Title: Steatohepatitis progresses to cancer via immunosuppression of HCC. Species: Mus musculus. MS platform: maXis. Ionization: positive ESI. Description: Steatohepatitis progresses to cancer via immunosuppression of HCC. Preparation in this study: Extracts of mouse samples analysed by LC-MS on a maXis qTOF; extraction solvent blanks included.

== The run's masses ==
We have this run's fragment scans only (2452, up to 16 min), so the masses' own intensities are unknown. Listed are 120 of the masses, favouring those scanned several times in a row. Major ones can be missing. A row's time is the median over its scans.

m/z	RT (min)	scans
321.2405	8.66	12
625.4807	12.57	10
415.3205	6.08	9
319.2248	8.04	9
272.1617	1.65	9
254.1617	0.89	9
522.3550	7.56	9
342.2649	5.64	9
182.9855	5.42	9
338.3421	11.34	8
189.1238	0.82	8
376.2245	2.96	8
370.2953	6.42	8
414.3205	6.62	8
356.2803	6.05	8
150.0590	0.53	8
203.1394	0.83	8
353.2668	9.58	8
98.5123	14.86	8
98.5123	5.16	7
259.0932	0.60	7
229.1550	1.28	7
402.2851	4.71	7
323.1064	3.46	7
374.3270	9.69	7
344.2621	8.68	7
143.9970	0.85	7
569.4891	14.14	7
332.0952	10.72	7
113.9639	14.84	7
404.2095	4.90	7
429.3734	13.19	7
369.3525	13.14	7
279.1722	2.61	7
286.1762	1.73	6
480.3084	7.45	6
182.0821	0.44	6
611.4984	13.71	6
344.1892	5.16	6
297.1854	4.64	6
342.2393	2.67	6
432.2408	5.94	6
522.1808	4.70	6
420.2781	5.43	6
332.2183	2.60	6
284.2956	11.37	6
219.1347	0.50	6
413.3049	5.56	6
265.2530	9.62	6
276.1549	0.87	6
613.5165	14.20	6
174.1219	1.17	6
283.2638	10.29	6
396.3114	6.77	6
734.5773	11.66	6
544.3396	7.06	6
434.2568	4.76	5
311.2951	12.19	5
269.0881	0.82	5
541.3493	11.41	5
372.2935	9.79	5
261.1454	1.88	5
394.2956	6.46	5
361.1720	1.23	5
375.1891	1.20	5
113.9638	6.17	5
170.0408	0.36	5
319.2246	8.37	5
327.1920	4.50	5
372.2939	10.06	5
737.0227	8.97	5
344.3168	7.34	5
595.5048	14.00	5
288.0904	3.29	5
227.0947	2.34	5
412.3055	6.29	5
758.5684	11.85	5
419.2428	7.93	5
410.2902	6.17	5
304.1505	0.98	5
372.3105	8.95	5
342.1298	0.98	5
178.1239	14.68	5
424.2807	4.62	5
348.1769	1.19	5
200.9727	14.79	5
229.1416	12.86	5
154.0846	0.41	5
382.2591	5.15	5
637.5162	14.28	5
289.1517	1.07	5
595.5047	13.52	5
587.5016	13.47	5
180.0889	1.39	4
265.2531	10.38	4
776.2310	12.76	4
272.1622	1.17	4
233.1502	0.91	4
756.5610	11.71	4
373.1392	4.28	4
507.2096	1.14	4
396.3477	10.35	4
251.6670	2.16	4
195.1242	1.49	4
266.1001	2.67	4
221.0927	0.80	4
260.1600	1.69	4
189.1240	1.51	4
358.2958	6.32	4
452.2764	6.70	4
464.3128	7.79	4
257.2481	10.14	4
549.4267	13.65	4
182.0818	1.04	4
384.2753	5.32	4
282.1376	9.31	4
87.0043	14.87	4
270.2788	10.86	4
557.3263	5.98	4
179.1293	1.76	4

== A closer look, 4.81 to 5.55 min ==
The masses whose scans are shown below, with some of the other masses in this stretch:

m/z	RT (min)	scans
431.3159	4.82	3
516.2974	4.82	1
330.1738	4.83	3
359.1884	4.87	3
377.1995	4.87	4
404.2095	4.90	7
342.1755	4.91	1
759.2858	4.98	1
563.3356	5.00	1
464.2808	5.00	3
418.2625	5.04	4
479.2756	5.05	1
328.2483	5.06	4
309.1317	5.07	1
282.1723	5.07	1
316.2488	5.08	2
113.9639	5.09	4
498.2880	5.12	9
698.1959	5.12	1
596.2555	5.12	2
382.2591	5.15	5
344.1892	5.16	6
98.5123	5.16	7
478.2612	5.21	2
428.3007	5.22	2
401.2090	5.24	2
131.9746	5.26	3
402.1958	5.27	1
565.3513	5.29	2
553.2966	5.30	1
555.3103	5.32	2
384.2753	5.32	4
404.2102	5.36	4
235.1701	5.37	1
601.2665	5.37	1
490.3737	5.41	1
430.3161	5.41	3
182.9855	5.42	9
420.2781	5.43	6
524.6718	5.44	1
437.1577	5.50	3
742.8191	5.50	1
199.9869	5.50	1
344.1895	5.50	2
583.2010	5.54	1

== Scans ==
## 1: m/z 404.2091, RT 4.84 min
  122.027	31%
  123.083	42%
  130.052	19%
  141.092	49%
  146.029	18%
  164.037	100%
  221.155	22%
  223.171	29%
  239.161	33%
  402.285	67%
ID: C19H34NO6S+; most likely C19H33NO6S as [M+H]+. No structure assigned. Class: Carboxylic acids and derivatives.
Assigned peaks: 223.171 = C14H23O2+; 164.037 = C5H10NO3S+; 141.092 = C8H13O2+; 122.027 = C3H8NO2S+

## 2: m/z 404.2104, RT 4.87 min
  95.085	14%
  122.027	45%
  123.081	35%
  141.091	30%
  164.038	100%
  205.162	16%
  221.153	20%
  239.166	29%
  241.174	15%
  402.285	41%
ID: Ion formula probably C19H34NO6S+.
Assigned peaks: 221.153 = C14H21O2+; 205.162 = C11H25OS+; 164.038 = C5H10NO3S+; 141.091 = C8H13O2+; 123.081 = C8H11O+; 122.027 = C3H8NO2S+; 95.085 = C7H11+

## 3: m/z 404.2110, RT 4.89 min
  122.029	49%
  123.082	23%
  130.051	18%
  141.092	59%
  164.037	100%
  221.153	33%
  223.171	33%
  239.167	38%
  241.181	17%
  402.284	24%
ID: Ion formula probably C19H34NO6S+. This scan alone may not settle the call.
Assigned peaks: 241.181 = C14H25O3+; 223.171 = C14H23O2+; 221.153 = C14H21O2+; 164.037 = C5H10NO3S+; 141.092 = C8H13O2+; 130.051 = C5H8NO3+; 123.082 = C8H11O+; 122.029 = C3H8NO2S+

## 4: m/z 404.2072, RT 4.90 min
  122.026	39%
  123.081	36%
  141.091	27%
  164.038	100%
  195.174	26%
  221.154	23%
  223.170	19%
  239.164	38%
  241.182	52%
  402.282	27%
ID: Ion formula probably C19H34NO6S+. This scan alone may not settle the call.
Assigned peaks: 239.164 = C14H23O3+; 223.170 = C14H23O2+; 221.154 = C14H21O2+; 195.174 = C13H23O+; 164.038 = C5H10NO3S+; 141.091 = C8H13O2+; 123.081 = C8H11O+; 122.026 = C3H8NO2S+

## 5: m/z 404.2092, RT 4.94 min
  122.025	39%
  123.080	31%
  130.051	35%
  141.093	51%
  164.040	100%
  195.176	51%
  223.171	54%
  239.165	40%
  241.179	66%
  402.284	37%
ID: Ion formula probably C19H34NO6S+. This scan alone may not settle the call.
Assigned peaks: 241.179 = C14H25O3+; 239.165 = C14H23O3+; 223.171 = C14H23O2+; 195.176 = C13H23O+; 130.051 = C5H8NO3+; 123.080 = C8H11O+; 122.025 = C6H4NO2+

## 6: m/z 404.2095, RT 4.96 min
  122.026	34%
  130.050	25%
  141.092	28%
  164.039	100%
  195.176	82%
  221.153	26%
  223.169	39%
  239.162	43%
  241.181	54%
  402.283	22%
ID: Ion formula probably C19H34NO6S+. This scan alone may not settle the call.
Assigned peaks: 241.181 = C14H25O3+; 239.162 = C14H23O3+; 223.169 = C14H23O2+; 221.153 = C14H21O2+; 195.176 = C13H23O+; 164.039 = C5H10NO3S+; 141.092 = C8H13O2+; 130.050 = C5H8NO3+; 122.026 = C3H8NO2S+

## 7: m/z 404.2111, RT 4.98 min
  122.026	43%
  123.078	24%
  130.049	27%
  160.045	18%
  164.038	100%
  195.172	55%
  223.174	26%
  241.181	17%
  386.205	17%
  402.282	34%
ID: Ion formula probably C19H34NO6S+.
Assigned peaks: 241.181 = C14H25O3+; 164.038 = C5H10NO3S+; 130.049 = C5H8NO3+; 122.026 = C3H8NO2S+

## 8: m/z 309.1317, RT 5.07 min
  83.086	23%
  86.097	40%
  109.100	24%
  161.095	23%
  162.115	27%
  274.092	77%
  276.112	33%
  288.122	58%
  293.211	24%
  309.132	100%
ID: By mass alone: 86.097 C5H12N+, 83.086 C6H11+. Commonly read as 86.097 (leucine or isoleucine immonium), though other structures fit.

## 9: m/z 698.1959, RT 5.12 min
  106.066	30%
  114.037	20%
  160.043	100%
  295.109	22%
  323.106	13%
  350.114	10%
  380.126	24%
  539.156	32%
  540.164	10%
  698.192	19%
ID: Ion formula probably C32H36N5O9S2+.
Assigned peaks: 698.192 = C32H36N5O9S2+ precursor; 160.043 = C6H10NO2S+; 114.037 = C5H8NS+; 106.066 = C7H8N+

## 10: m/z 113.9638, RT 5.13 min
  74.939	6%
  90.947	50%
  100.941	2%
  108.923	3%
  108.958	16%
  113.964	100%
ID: Likely iron adduct ion: FeC2H4NO+. This scan alone may not settle the call.

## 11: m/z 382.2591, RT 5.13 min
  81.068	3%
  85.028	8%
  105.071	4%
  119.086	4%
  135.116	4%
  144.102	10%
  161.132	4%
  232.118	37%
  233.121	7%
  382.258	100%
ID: Ion formula probably C21H36NO5+.
Assigned peaks: 382.258 = C21H36NO5+ precursor; 232.118 = C10H18NO5+; 161.132 = C12H17+; 144.102 = C7H14NO2+; 135.116 = C10H15+; 119.086 = C9H11+; 105.071 = C8H9+; 85.028 = C4H5O2+; 81.068 = C6H9+

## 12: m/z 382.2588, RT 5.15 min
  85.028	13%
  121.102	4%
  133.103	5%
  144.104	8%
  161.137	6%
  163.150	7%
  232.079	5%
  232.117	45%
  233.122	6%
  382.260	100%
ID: Ion formula probably C21H36NO5+.
Assigned peaks: 382.260 = C21H36NO5+ precursor; 232.117 = C10H18NO5+; 163.150 = C12H19+; 144.104 = C7H14NO2+; 121.102 = C9H13+; 85.028 = C4H5O2+

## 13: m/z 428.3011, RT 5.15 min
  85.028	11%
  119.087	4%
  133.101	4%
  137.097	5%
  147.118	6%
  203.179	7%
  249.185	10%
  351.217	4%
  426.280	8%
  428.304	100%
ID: [M+H]+ of CAR 16:2;O2, C23H41NO6 (rule-based lipid annotation). The places of the oxygens and of any double bond are not determined.
Assigned peaks: 428.304 = C23H42NO6+ precursor; 351.217 = C20H31O5+; 249.185 = C16H25O2+; 203.179 = C15H23+; 147.118 = C11H15+; 137.097 = C9H13O+; 133.101 = C10H13+; 119.087 = C9H11+; 85.028 = C4H5O2+

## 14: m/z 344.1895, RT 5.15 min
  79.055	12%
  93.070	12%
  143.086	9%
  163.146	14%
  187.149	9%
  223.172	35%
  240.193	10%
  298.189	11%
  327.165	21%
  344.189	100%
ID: C17H30NO4S+; most likely C17H29NO4S as [M+H]+. No structure assigned. This scan alone may not settle the call.
Assigned peaks: 344.189 = C17H30NO4S+ precursor; 327.165 = C17H27O4S+ (NH3 lost); 187.149 = C14H19+; 163.146 = C12H19+; 143.086 = C11H11+; 93.070 = C7H9+; 79.055 = C6H7+

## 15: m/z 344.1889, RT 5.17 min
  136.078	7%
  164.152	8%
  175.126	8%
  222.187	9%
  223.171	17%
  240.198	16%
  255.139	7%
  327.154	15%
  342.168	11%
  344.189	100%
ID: Ion formula probably C17H30NO4S+. This scan alone may not settle the call.

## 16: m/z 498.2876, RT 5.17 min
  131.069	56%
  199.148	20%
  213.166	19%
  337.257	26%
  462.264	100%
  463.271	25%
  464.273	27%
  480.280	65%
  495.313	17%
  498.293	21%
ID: [M+H-H2O]+ of C26H45NO7S; probably Taurocholic acid, CC(CCC(=O)NCCS(=O)(=O)O)C1CCC2C3C(O)CC4CC(O)CCC4(C)C3CC(O)C12C or a near isomer.
Assigned peaks: 498.293 = C26H44NO6S+ precursor; 480.280 = C26H42NO5S+ (H2O lost); 462.264 = C26H40NO4S+ (2 H2O lost); 213.166 = C13H25S+; 199.148 = C15H19+; 131.069 = C6H11O3+

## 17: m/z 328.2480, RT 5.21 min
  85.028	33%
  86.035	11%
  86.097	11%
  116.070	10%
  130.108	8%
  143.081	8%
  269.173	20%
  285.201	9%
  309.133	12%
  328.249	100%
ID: Ion formula probably C18H34NO4+.

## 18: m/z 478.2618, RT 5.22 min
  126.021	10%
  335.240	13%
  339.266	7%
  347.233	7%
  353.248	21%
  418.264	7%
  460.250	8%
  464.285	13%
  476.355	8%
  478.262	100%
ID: Ion formula probably C26H40NO5S+.
Assigned peaks: 478.262 = C26H40NO5S+ precursor; 460.250 = C26H38NO4S+ (H2O lost); 339.266 = C24H35O+; 126.021 = C2H8NO3S+

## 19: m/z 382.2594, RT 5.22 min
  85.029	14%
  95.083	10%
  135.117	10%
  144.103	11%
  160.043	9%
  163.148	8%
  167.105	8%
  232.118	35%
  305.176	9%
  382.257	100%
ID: Fragments are those of a acylcarnitine. Mass fits CAR 14:3;O, C21H35NO5, as [M+H]+. Only the carbons, unsaturation and extra oxygens of the chain are known.
Assigned peaks: 382.257 = C21H36NO5+ precursor; 305.176 = C18H25O4+; 232.118 = C10H18NO5+; 167.105 = C10H15O2+; 163.148 = C12H19+; 144.103 = C7H14NO2+; 135.117 = C10H15+; 85.029 = C4H5O2+

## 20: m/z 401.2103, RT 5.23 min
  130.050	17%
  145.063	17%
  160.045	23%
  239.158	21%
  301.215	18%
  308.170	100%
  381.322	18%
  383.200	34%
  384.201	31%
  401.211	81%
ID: C19H33N2O5S+; most likely C19H32N2O5S as [M+H]+. No structure assigned. This scan alone may not settle the call.
Assigned peaks: 401.211 = C19H33N2O5S+ precursor; 383.200 = C19H31N2O4S+ (H2O lost); 308.170 = C17H26NO2S+ (C2H7NO3 lost); 301.215 = C15H29N2O4+ (C4H4OS lost); 239.158 = C13H23N2S+; 130.050 = C5H8NO3+

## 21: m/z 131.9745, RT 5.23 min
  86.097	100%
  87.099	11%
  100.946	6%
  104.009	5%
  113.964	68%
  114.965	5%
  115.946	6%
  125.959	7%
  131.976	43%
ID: Likely iron adduct ion: FeC2H6NO2+.

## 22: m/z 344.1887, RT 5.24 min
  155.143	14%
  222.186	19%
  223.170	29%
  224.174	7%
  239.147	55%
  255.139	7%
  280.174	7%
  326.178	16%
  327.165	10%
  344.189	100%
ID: C17H30NO4S+; most likely C17H29NO4S as [M+H]+. No structure assigned.
Assigned peaks: 344.189 = C17H30NO4S+ precursor; 327.165 = C17H27O4S+ (NH3 lost); 326.178 = C17H28NO3S+ (H2O lost); 280.174 = C16H26NOS+ (CH2O2 + H2O lost); 255.139 = C14H23O2S+ (C3H7NO2 lost); 239.147 = C14H23OS+; 223.170 = C14H23O2+; 222.186 = C14H24NO+; 155.143 = C10H19O+

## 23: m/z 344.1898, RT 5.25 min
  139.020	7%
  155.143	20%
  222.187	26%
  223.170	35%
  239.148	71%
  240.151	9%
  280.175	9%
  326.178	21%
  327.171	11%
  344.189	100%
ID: C17H30NO4S+; most likely C17H29NO4S as [M+H]+. No structure assigned.
Assigned peaks: 344.189 = C17H30NO4S+ precursor; 326.178 = C17H28NO3S+ (H2O lost); 280.175 = C16H26NOS+ (CH2O2 + H2O lost); 239.148 = C14H23OS+; 223.170 = C14H23O2+; 222.187 = C14H24NO+; 155.143 = C10H19O+; 139.020 = C7H7OS+

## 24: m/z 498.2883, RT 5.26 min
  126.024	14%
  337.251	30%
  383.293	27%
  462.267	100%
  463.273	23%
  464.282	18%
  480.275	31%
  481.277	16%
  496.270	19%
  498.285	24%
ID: The ion is C26H44NO6S+. Class: Steroids and steroid derivatives.
Assigned peaks: 498.285 = C26H44NO6S+ precursor; 480.275 = C26H42NO5S+ (H2O lost); 462.267 = C26H40NO4S+ (2 H2O lost); 337.251 = C24H33O+

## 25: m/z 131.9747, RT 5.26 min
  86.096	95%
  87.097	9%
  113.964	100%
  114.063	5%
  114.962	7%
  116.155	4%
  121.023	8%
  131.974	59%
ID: Likely iron adduct ion: FeC2H6NO2+. This scan alone may not settle the call.

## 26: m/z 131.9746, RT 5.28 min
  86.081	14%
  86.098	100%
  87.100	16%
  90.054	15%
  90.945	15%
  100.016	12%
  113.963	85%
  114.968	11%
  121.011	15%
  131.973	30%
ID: Likely iron adduct ion: FeC2H6NO2+.

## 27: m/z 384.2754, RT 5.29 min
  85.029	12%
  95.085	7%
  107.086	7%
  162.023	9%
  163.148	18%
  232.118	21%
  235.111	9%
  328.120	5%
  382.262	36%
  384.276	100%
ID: Ion formula probably C21H38NO5+.
Assigned peaks: 384.276 = C21H38NO5+ precursor; 232.118 = C10H18NO5+; 163.148 = C12H19+; 107.086 = C8H11+; 95.085 = C7H11+; 85.029 = C4H5O2+

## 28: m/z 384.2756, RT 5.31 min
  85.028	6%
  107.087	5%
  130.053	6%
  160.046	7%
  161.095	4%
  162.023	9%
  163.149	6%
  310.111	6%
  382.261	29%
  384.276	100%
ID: Ion formula probably C21H38NO5+. This scan alone may not settle the call.

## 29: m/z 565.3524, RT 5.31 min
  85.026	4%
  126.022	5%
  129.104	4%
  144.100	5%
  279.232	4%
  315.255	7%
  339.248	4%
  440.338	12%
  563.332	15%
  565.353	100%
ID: C27H53N2O8S+; most likely C27H52N2O8S as [M+H]+. No structure assigned. This scan alone may not settle the call.
Assigned peaks: 565.353 = C27H53N2O8S+ precursor; 440.338 = C25H46NO5+; 315.255 = C18H35O4+; 279.232 = C18H31O2+; 144.100 = C7H14NO2+; 129.104 = C6H13N2O+; 126.022 = C2H8NO3S+
Ranked candidates for C27H52N2O8S [M+H]+: C[N+](C)(C)CC(CC(=O)[O-])OC(=O)CCCCCCCCCCCCCCCCC(=O)NCCS(=O)(=O)O (in silico), p=16%; something else, p=84%

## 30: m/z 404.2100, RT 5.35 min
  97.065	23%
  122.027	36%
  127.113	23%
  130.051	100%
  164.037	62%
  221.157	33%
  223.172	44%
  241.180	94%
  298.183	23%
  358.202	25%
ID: The ion is C19H34NO6S+.
Assigned peaks: 358.202 = C18H32NO4S+ (CH2O2 lost); 241.180 = C14H25O3+; 221.157 = C11H25O2S+; 164.037 = C5H10NO3S+; 130.051 = C5H8NO3+; 127.113 = C8H15O+; 122.027 = C3H8NO2S+; 97.065 = C6H9O+

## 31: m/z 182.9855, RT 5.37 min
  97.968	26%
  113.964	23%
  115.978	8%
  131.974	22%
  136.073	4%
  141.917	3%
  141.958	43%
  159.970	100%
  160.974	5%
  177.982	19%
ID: Reads as inorganic or metal-containing ion.

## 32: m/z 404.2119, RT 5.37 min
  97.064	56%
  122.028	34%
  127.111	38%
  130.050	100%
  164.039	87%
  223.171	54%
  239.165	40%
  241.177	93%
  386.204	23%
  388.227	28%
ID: Ion formula probably C19H34NO6S+. This scan alone may not settle the call.
Assigned peaks: 239.165 = C14H23O3+; 223.171 = C14H23O2+; 164.039 = C5H10NO3S+; 130.050 = C5H8NO3+; 127.111 = C8H15O+; 122.028 = C3H8NO2S+; 97.064 = C6H9O+

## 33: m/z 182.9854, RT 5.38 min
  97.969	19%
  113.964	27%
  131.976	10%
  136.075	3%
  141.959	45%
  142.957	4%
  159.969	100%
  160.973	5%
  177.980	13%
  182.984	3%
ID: Reads as inorganic or metal-containing ion.

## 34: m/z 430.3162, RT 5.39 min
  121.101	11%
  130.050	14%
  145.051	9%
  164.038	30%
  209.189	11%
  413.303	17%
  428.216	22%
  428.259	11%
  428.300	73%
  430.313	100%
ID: The ion is C23H44NO6+. This scan alone may not settle the call.

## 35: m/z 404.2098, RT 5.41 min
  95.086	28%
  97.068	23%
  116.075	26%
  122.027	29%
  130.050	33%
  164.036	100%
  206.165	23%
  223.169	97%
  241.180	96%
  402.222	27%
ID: Ion formula probably C19H34NO6S+.
Assigned peaks: 241.180 = C14H25O3+; 223.169 = C14H23O2+; 164.036 = C5H10NO3S+; 130.050 = C5H8NO3+; 122.027 = C3H8NO2S+; 95.086 = C7H11+

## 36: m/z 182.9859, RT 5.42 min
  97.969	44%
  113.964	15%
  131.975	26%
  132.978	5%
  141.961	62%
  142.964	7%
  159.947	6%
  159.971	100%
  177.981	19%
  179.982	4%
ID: Reads as inorganic or metal-containing ion.

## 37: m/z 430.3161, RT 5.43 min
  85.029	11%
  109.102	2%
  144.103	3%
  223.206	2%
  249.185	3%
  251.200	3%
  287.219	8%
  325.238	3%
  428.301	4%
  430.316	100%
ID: Level 3: CAR 16:1;O2 | C23H43NO6 | [M+H]+. The places of the oxygens and of any double bond are not determined.
Assigned peaks: 430.316 = C23H44NO6+ precursor; 325.238 = C19H33O4+; 287.219 = C16H31O4+; 251.200 = C16H27O2+; 223.206 = C15H27O+; 144.103 = C7H14NO2+; 109.102 = C8H13+; 85.029 = C4H5O2+

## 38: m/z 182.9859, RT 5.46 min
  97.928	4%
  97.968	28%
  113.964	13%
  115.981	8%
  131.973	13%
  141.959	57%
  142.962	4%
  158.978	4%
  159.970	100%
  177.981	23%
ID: Reads as inorganic or metal-containing ion.

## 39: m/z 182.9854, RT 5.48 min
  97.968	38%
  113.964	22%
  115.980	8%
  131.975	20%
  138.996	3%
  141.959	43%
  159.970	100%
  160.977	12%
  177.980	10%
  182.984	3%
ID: Reads as inorganic or metal-containing ion.

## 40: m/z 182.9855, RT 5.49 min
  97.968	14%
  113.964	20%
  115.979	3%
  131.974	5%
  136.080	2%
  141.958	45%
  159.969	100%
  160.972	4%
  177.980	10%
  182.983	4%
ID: Reads as inorganic or metal-containing ion.

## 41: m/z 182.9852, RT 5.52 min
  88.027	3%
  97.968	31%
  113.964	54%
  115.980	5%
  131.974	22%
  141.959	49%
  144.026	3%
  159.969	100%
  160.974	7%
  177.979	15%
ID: Reads as inorganic or metal-containing ion.

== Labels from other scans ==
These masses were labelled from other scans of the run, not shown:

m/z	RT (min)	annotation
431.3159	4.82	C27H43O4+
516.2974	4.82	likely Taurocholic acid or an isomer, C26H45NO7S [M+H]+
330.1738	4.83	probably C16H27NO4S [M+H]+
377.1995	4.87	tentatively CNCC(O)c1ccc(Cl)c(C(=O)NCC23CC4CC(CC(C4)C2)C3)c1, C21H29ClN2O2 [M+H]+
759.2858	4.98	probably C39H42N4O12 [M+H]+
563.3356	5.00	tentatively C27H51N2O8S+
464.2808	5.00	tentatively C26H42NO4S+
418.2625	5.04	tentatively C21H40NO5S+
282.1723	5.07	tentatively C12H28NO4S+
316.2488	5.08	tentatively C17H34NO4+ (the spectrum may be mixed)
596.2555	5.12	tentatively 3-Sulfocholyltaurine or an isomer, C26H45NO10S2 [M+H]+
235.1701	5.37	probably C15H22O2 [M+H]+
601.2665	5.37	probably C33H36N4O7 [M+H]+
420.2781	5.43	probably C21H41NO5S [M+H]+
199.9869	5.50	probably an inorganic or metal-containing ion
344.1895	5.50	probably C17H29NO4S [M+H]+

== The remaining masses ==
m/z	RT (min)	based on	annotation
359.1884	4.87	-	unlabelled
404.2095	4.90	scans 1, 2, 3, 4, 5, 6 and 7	probably C19H33NO6S [M+H]+
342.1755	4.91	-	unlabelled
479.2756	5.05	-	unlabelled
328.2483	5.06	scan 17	tentatively C18H34NO4+
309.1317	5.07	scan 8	unlabelled
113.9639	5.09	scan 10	probably an iron adduct ion
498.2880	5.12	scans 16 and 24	likely Taurocholic acid or an isomer, C26H45NO7S [M+H-H2O]+
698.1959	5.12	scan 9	tentatively C32H36N5O9S2+
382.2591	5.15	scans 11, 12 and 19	CAR 14:3;O, C21H35NO5 [M+H]+
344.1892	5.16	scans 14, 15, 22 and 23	probably C17H29NO4S [M+H]+
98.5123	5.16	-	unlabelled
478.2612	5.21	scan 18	tentatively C26H40NO5S+
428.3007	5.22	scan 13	CAR 16:2;O2, C23H41NO6 [M+H]+
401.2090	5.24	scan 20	probably C19H32N2O5S [M+H]+
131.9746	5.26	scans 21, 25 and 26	probably an iron adduct ion
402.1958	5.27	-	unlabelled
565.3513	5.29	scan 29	probably C27H52N2O8S [M+H]+
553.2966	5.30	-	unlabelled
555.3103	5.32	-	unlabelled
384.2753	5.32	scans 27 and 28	tentatively C21H38NO5+
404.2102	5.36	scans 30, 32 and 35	C19H34NO6S+
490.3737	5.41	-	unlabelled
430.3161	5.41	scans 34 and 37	CAR 16:1;O2, C23H43NO6 [M+H]+
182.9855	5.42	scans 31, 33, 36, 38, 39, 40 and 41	probably an inorganic or metal-containing ion
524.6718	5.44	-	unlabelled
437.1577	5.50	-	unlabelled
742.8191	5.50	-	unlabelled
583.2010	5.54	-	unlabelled